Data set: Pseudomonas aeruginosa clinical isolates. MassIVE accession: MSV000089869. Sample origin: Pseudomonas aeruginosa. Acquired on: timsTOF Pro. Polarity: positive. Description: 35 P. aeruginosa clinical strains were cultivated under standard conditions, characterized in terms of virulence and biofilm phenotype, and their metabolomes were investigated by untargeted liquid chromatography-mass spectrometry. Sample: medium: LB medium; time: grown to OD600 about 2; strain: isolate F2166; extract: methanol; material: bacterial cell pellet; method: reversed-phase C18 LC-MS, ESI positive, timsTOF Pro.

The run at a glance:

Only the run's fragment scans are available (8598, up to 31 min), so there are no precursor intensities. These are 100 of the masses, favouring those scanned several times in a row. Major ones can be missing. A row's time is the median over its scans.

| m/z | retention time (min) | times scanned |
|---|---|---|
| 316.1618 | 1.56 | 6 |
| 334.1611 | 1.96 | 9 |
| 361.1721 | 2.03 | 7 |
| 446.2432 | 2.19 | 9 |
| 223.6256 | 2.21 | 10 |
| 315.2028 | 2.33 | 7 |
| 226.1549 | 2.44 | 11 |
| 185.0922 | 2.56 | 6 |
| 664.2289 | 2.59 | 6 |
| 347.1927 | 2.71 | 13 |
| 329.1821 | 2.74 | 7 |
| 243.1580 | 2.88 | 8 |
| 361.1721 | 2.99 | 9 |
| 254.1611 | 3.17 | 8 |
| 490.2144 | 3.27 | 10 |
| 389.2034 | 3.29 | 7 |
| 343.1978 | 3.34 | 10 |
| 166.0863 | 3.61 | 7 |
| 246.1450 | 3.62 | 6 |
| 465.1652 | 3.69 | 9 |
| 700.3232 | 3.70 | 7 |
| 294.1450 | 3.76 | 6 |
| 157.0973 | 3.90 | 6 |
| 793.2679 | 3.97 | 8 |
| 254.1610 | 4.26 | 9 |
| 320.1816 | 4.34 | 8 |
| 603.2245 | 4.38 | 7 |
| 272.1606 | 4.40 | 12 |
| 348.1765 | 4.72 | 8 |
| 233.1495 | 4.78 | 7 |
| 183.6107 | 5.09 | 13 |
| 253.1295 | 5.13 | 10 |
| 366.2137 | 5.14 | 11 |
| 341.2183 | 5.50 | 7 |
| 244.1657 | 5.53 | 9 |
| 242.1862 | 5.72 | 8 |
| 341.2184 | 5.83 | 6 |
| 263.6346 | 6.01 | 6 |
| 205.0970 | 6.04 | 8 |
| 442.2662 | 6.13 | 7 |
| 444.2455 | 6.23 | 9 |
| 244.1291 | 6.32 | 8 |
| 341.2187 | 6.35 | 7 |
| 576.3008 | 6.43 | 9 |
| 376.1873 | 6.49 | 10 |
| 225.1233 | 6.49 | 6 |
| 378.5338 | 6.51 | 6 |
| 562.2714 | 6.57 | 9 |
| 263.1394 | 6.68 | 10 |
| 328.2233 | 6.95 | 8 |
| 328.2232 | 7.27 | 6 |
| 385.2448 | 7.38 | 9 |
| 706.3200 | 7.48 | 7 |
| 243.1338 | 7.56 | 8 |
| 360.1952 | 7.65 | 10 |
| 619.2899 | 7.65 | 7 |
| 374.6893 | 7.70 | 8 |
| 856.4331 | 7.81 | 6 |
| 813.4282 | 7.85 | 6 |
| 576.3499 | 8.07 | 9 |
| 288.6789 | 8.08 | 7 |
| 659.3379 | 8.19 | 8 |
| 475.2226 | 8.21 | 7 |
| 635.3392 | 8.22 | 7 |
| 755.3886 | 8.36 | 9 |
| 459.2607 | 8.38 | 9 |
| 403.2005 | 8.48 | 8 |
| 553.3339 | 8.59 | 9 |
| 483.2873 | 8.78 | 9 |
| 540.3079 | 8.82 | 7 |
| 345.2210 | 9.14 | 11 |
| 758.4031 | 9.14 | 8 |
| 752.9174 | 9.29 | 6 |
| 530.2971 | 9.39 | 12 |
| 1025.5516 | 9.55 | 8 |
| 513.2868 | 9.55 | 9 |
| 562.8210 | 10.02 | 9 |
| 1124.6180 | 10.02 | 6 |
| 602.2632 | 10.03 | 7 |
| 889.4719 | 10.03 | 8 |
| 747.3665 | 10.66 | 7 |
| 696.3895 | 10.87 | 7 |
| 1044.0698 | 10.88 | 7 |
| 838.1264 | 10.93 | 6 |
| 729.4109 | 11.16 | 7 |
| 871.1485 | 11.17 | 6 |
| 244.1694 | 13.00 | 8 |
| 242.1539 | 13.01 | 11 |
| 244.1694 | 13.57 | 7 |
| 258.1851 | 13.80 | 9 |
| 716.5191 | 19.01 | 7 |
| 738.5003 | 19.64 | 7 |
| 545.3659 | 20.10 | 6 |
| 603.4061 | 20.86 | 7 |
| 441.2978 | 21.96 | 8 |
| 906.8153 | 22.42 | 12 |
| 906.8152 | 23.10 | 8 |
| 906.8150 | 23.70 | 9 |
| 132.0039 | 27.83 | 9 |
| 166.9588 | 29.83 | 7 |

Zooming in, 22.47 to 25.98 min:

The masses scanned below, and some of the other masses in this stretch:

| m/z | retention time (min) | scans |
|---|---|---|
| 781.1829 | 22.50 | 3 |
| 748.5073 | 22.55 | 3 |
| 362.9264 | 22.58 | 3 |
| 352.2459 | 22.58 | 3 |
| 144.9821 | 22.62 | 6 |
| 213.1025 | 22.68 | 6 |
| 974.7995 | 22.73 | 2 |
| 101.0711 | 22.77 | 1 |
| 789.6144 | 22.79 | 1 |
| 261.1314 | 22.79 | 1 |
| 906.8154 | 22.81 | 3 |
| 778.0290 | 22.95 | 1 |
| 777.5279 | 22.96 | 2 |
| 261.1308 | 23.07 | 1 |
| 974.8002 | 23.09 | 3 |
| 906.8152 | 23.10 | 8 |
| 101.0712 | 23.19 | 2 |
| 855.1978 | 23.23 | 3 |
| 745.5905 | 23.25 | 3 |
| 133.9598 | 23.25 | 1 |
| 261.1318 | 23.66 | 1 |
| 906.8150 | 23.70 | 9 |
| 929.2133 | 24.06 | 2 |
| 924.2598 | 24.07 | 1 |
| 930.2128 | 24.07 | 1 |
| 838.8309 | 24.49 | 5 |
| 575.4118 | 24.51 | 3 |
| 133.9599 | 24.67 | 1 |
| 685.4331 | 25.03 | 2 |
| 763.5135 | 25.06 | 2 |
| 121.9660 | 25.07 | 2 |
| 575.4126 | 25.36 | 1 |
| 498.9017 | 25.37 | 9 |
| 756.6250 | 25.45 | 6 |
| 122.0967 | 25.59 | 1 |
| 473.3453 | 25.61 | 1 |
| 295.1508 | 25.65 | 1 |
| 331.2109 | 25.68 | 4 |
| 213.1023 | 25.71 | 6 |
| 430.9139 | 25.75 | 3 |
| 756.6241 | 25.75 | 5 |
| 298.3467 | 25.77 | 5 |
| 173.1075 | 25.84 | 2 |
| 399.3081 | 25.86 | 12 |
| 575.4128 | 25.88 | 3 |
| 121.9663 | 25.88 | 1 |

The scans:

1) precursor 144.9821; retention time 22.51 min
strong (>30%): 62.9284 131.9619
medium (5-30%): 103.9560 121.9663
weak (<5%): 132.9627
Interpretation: Reads as inorganic or metal-containing ion. (p = 0.80)

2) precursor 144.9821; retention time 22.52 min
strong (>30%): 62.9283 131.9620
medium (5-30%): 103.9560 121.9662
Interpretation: Reads as inorganic or metal-containing ion. (p = 0.80)

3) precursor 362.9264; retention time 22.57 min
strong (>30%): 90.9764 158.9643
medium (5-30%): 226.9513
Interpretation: Reads as salt cluster ion. (p = 0.94)

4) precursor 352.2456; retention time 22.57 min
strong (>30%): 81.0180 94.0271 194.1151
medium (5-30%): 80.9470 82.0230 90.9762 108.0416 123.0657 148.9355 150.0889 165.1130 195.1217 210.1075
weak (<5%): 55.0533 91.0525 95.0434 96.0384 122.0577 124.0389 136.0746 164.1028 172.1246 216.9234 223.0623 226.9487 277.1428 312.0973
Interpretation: Likely formula C18H35NO4 ([M+Na]+, ion C18H35NNaO4+). (p = 0.74).
Fragment ions: 194.1151 C9H17NNaO2+; 165.1130 C7H17O4+; 150.0889 C7H13NNaO+; 123.0657 C4H11O4+; 108.0416 C4H7NNaO+; 94.0271 C3H5NNaO+; 55.0533 C4H7+
Chance of each structure for C18H35NO4 [M+Na]+: CCCCCCCCC1OOC(CCCCCCCC(N)=O)O1 (in silico): 19%; not listed: 81%

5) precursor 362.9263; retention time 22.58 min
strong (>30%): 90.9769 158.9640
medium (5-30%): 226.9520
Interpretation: Reads as salt cluster ion. (p = 0.94)

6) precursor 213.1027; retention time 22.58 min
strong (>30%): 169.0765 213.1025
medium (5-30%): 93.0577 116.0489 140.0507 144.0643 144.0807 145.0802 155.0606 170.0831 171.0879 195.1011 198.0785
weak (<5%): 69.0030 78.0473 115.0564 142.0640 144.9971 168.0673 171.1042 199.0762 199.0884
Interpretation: Likely formula C13H12N2O ([M+H]+, ion C13H13N2O+). A better scan would help confirm this. (p = 0.81).
Fragment ions: 213.1025 C13H13N2O+ (precursor); 198.0785 C12H10N2O+•; 170.0831 C11H10N2+•; 169.0765 C11H9N2+ loss of C2H4O; 155.0606 C10H7N2+ loss of C3H6O; 144.0807 C10H10N+ loss of C3H3NO; 116.0489 C8H6N+ loss of C5H7NO
Chance of each structure for C13H12N2O [M+H]+: Harmine, COc1ccc2c(c1)[nH]c1c(C)nccc12: 35%; 6-Methoxyharman, COc1ccc2[nH]c3c(C)nccc3c2c1: 13%; 7-methoxy-1-methyl-2H-pyrido[3,4-b]indole, COc1ccc2c3cc[nH]c(C)c-3nc2c1: 3%; not listed: 49%

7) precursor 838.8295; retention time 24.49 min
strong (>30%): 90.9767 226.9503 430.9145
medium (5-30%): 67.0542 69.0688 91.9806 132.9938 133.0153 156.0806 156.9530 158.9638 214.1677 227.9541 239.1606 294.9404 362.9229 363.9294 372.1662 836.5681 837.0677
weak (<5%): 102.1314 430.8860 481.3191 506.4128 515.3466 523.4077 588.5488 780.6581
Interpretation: Low-mass fragments fit 156.0806 C11H10N+, 67.0542 C5H7+. No formula scored well. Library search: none.

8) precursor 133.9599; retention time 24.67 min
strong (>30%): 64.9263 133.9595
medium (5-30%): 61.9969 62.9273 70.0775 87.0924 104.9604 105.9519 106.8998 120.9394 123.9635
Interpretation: Reads as inorganic or metal-containing ion. (p = 0.80)

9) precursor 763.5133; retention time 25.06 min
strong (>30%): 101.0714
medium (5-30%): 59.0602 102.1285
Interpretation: Low-mass fragments fit 102.1285 C6H16N+, 101.0714 C4H9N2O+, 59.0602 C2H7N2+. No formula scored well. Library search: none.

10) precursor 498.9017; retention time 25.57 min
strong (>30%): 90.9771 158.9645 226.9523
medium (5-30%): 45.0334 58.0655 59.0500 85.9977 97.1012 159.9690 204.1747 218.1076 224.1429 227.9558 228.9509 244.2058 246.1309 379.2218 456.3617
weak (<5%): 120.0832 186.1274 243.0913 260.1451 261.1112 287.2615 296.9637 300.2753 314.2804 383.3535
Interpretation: Reads as salt cluster ion. (p = 0.96)

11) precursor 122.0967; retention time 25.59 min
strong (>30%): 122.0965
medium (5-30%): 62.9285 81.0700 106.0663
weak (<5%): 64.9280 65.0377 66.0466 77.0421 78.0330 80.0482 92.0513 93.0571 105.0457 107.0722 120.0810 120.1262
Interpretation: Composition C8H12N+; not identified further. A better scan would help confirm this.

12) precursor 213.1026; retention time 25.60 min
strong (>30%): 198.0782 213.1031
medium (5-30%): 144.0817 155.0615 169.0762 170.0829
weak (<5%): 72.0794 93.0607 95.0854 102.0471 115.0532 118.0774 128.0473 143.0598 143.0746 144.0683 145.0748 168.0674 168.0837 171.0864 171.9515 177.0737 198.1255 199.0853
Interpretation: Likely formula C13H12N2O ([M+H]+, ion C13H13N2O+). A better scan would help confirm this. (p = 0.81).
Fragment ions: 213.1031 C13H13N2O+ (precursor); 198.0782 C12H10N2O+•; 169.0762 C11H9N2+ loss of C2H4O; 144.0817 C10H10N+ loss of C3H3NO
Chance of each structure for C13H12N2O [M+H]+: Harmine, COc1ccc2c(c1)[nH]c1c(C)nccc12: 27%; 6-Methoxyharman, COc1ccc2[nH]c3c(C)nccc3c2c1: 14%; not listed: 59%

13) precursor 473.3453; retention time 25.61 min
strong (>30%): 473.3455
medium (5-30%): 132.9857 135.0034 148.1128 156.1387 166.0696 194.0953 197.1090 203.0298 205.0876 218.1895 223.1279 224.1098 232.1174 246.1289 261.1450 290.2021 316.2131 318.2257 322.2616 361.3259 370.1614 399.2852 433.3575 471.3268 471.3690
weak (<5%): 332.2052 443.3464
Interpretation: Low-mass fragments fit 156.1387 C9H18NO+, 148.1128 C10H14N+. No formula scored well. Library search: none.

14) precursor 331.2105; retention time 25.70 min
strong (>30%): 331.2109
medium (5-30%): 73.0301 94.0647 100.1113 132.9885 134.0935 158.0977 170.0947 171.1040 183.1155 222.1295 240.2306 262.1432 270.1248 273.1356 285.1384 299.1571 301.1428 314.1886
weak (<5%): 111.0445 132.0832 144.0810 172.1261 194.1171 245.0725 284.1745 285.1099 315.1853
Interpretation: Low-mass fragments fit 111.0445 C6H7O2+, 94.0647 C6H8N+. No formula scored well. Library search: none.

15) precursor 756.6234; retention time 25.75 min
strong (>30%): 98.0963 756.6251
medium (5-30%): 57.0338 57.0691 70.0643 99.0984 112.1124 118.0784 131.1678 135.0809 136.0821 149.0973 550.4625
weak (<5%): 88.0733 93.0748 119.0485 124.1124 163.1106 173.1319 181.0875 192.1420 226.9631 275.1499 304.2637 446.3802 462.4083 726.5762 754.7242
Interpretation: Low-mass fragments fit 173.1319 C13H17+, 135.0809 C9H11O+, 124.1124 C8H14N+, 112.1124 C7H14N+, 98.0963 C6H12N+, 57.0338 C3H5O+. No formula scored well. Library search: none.

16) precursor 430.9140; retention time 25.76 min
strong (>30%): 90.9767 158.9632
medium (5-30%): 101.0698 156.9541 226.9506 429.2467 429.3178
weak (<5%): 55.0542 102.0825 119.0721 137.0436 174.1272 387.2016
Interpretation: Reads as salt cluster ion. (p = 0.84)

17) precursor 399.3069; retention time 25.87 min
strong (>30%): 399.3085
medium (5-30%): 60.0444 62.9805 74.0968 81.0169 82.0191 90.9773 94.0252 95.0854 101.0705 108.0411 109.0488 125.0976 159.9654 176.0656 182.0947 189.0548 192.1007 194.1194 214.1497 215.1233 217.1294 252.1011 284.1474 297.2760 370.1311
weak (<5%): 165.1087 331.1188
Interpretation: Low-mass fragments fit 101.0705 C4H9N2O+, 95.0854 C7H11+, 74.0968 C4H12N+, 60.0444 C2H6NO+. No formula scored well. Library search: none.

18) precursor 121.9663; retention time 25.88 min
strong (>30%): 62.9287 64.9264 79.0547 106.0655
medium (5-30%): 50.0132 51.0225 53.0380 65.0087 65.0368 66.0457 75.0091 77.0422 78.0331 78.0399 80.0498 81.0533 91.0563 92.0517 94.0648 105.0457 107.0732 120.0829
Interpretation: No formula scored well. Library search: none.

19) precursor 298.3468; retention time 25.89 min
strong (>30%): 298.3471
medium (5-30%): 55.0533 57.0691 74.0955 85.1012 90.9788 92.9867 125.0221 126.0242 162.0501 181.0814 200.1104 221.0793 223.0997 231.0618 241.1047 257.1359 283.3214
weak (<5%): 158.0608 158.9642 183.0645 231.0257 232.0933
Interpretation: Composition C20H44N+; not identified further.

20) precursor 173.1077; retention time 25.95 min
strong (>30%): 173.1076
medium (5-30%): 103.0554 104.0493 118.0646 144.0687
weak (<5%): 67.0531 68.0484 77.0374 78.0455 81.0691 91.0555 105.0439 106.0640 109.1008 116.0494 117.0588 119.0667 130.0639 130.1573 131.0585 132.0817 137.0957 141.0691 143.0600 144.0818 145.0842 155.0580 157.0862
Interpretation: Best ion formula, uncertain: C11H13N2+.

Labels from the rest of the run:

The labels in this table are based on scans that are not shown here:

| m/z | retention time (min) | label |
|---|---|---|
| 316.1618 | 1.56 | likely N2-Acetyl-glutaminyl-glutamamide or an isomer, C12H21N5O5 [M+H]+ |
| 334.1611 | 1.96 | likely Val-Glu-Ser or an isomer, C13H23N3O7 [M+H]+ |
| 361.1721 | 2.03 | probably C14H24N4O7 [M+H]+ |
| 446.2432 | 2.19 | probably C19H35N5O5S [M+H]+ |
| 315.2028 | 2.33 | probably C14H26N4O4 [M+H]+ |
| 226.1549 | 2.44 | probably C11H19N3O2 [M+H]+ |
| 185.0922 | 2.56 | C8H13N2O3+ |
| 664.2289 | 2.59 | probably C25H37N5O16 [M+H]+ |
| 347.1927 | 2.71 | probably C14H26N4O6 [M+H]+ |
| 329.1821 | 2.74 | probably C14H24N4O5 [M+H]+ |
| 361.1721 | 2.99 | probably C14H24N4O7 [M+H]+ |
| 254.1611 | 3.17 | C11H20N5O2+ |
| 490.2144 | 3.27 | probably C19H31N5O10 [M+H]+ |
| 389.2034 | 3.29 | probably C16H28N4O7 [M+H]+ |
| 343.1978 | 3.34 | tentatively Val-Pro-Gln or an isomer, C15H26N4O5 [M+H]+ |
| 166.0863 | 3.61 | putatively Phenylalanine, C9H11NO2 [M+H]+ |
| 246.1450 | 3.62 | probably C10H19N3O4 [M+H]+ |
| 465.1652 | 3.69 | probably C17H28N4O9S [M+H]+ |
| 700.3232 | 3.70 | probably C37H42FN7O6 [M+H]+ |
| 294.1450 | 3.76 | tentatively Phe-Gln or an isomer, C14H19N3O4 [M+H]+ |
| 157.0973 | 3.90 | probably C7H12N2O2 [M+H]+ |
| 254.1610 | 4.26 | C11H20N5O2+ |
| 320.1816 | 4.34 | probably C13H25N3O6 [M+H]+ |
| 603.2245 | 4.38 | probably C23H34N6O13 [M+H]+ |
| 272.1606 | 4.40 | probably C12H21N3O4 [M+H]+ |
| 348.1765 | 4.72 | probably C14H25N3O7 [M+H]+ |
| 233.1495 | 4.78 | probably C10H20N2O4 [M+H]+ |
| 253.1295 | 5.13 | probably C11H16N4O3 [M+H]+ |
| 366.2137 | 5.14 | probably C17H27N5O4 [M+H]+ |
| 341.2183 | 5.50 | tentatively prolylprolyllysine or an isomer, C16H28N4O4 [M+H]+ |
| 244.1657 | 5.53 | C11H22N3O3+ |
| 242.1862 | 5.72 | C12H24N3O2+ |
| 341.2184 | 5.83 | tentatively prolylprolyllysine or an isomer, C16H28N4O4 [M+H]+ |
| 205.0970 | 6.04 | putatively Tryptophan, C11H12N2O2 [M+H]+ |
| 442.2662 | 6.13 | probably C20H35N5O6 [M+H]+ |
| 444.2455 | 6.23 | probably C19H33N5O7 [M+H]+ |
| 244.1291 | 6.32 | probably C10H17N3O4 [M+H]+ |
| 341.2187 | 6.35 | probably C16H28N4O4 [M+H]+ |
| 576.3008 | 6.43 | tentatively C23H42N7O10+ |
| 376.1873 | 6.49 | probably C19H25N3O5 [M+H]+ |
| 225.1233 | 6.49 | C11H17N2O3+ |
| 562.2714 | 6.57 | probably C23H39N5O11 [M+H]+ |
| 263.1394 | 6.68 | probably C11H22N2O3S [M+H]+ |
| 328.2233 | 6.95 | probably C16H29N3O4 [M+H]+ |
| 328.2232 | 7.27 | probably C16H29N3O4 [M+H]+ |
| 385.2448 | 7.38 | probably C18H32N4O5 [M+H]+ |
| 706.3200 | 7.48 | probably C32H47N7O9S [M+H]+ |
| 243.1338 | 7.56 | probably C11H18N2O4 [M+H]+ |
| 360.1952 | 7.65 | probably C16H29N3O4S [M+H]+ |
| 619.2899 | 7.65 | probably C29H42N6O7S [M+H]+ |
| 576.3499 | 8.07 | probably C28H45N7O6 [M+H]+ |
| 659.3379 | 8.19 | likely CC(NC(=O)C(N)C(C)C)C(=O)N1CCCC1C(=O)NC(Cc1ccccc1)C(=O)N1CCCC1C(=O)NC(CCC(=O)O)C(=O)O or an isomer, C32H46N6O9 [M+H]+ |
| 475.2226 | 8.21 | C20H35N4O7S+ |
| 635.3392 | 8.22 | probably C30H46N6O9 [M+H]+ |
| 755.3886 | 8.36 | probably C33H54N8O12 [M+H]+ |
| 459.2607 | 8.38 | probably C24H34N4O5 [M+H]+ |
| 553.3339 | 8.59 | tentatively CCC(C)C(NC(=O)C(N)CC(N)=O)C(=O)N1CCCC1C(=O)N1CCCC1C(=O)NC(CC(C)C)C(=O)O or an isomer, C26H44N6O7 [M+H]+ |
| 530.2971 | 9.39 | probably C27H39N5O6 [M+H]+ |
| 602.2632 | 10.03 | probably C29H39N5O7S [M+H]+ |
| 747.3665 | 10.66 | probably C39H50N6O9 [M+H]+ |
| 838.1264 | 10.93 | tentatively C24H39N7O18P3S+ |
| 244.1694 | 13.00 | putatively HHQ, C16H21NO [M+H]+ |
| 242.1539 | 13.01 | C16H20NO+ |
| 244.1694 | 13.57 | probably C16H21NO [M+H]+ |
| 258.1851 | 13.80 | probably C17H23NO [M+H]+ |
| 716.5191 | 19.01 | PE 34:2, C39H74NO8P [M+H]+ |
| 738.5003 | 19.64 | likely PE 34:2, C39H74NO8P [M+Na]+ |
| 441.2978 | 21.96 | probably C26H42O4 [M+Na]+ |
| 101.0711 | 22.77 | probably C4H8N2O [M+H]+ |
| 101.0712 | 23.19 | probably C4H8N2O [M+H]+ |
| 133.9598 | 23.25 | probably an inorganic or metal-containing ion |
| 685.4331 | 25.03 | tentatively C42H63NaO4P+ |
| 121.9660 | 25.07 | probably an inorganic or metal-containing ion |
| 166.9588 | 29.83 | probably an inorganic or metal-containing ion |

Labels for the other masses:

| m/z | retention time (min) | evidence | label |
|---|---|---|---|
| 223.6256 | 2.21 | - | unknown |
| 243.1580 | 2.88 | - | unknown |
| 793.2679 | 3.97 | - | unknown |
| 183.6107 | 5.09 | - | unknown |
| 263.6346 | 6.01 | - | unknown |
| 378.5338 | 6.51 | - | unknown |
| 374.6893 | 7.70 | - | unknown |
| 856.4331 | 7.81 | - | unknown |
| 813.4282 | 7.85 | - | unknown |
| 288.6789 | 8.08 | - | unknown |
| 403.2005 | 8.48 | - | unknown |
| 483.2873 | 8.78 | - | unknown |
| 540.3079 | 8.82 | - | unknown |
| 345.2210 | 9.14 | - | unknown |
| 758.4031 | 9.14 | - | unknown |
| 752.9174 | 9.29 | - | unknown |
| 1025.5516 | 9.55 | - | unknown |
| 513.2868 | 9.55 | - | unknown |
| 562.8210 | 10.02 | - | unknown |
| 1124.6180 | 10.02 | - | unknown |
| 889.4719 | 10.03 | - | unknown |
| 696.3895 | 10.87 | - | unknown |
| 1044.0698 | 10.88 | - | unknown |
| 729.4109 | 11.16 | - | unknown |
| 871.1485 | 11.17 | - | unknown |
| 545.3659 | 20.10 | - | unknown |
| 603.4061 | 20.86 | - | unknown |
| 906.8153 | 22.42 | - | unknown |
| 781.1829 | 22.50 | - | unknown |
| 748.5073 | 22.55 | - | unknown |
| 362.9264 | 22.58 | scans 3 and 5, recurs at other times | probably a salt cluster ion (perhaps background, or a peak's tail) |
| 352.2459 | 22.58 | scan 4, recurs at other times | probably C18H35NO4 [M+Na]+ (perhaps background, or a peak's tail) |
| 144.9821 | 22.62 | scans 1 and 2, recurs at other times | probably an inorganic or metal-containing ion (perhaps background, or a peak's tail) |
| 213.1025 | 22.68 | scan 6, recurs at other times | probably C13H12N2O [M+H]+ (perhaps background, or a peak's tail) |
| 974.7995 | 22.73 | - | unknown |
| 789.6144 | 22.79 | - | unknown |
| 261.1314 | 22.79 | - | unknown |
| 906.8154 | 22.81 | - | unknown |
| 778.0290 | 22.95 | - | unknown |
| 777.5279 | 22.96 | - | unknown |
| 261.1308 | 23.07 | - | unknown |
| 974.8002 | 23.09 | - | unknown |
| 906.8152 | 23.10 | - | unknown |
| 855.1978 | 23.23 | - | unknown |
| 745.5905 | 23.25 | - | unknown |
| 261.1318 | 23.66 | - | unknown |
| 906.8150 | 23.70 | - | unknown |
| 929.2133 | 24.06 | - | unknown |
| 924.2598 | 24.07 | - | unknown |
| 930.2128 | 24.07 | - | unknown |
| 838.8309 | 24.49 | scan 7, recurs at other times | unknown (perhaps background, or a peak's tail) |
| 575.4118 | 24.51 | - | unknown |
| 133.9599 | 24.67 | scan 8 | probably an inorganic or metal-containing ion |
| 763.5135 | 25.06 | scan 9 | unknown |
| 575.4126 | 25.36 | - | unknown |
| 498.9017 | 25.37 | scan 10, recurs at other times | probably a salt cluster ion (perhaps background, or a peak's tail) |
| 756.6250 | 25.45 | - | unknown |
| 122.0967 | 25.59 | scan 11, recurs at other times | probably C8H12N+ (perhaps background, or a peak's tail) |
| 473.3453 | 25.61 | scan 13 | unknown |
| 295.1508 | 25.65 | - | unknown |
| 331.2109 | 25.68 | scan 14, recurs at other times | unknown (perhaps background, or a peak's tail) |
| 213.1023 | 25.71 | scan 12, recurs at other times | probably C13H12N2O [M+H]+ (perhaps background, or a peak's tail) |
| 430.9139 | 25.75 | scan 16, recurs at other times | probably a salt cluster ion (perhaps background, or a peak's tail) |
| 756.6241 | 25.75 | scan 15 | unknown |
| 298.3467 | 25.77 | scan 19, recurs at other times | probably C20H44N+ (perhaps background, or a peak's tail) |
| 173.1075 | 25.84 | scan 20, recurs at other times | tentatively C11H13N2+ (perhaps background, or a peak's tail) |
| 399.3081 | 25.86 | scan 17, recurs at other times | unknown (perhaps background, or a peak's tail) |
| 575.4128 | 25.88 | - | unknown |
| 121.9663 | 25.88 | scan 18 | unknown |
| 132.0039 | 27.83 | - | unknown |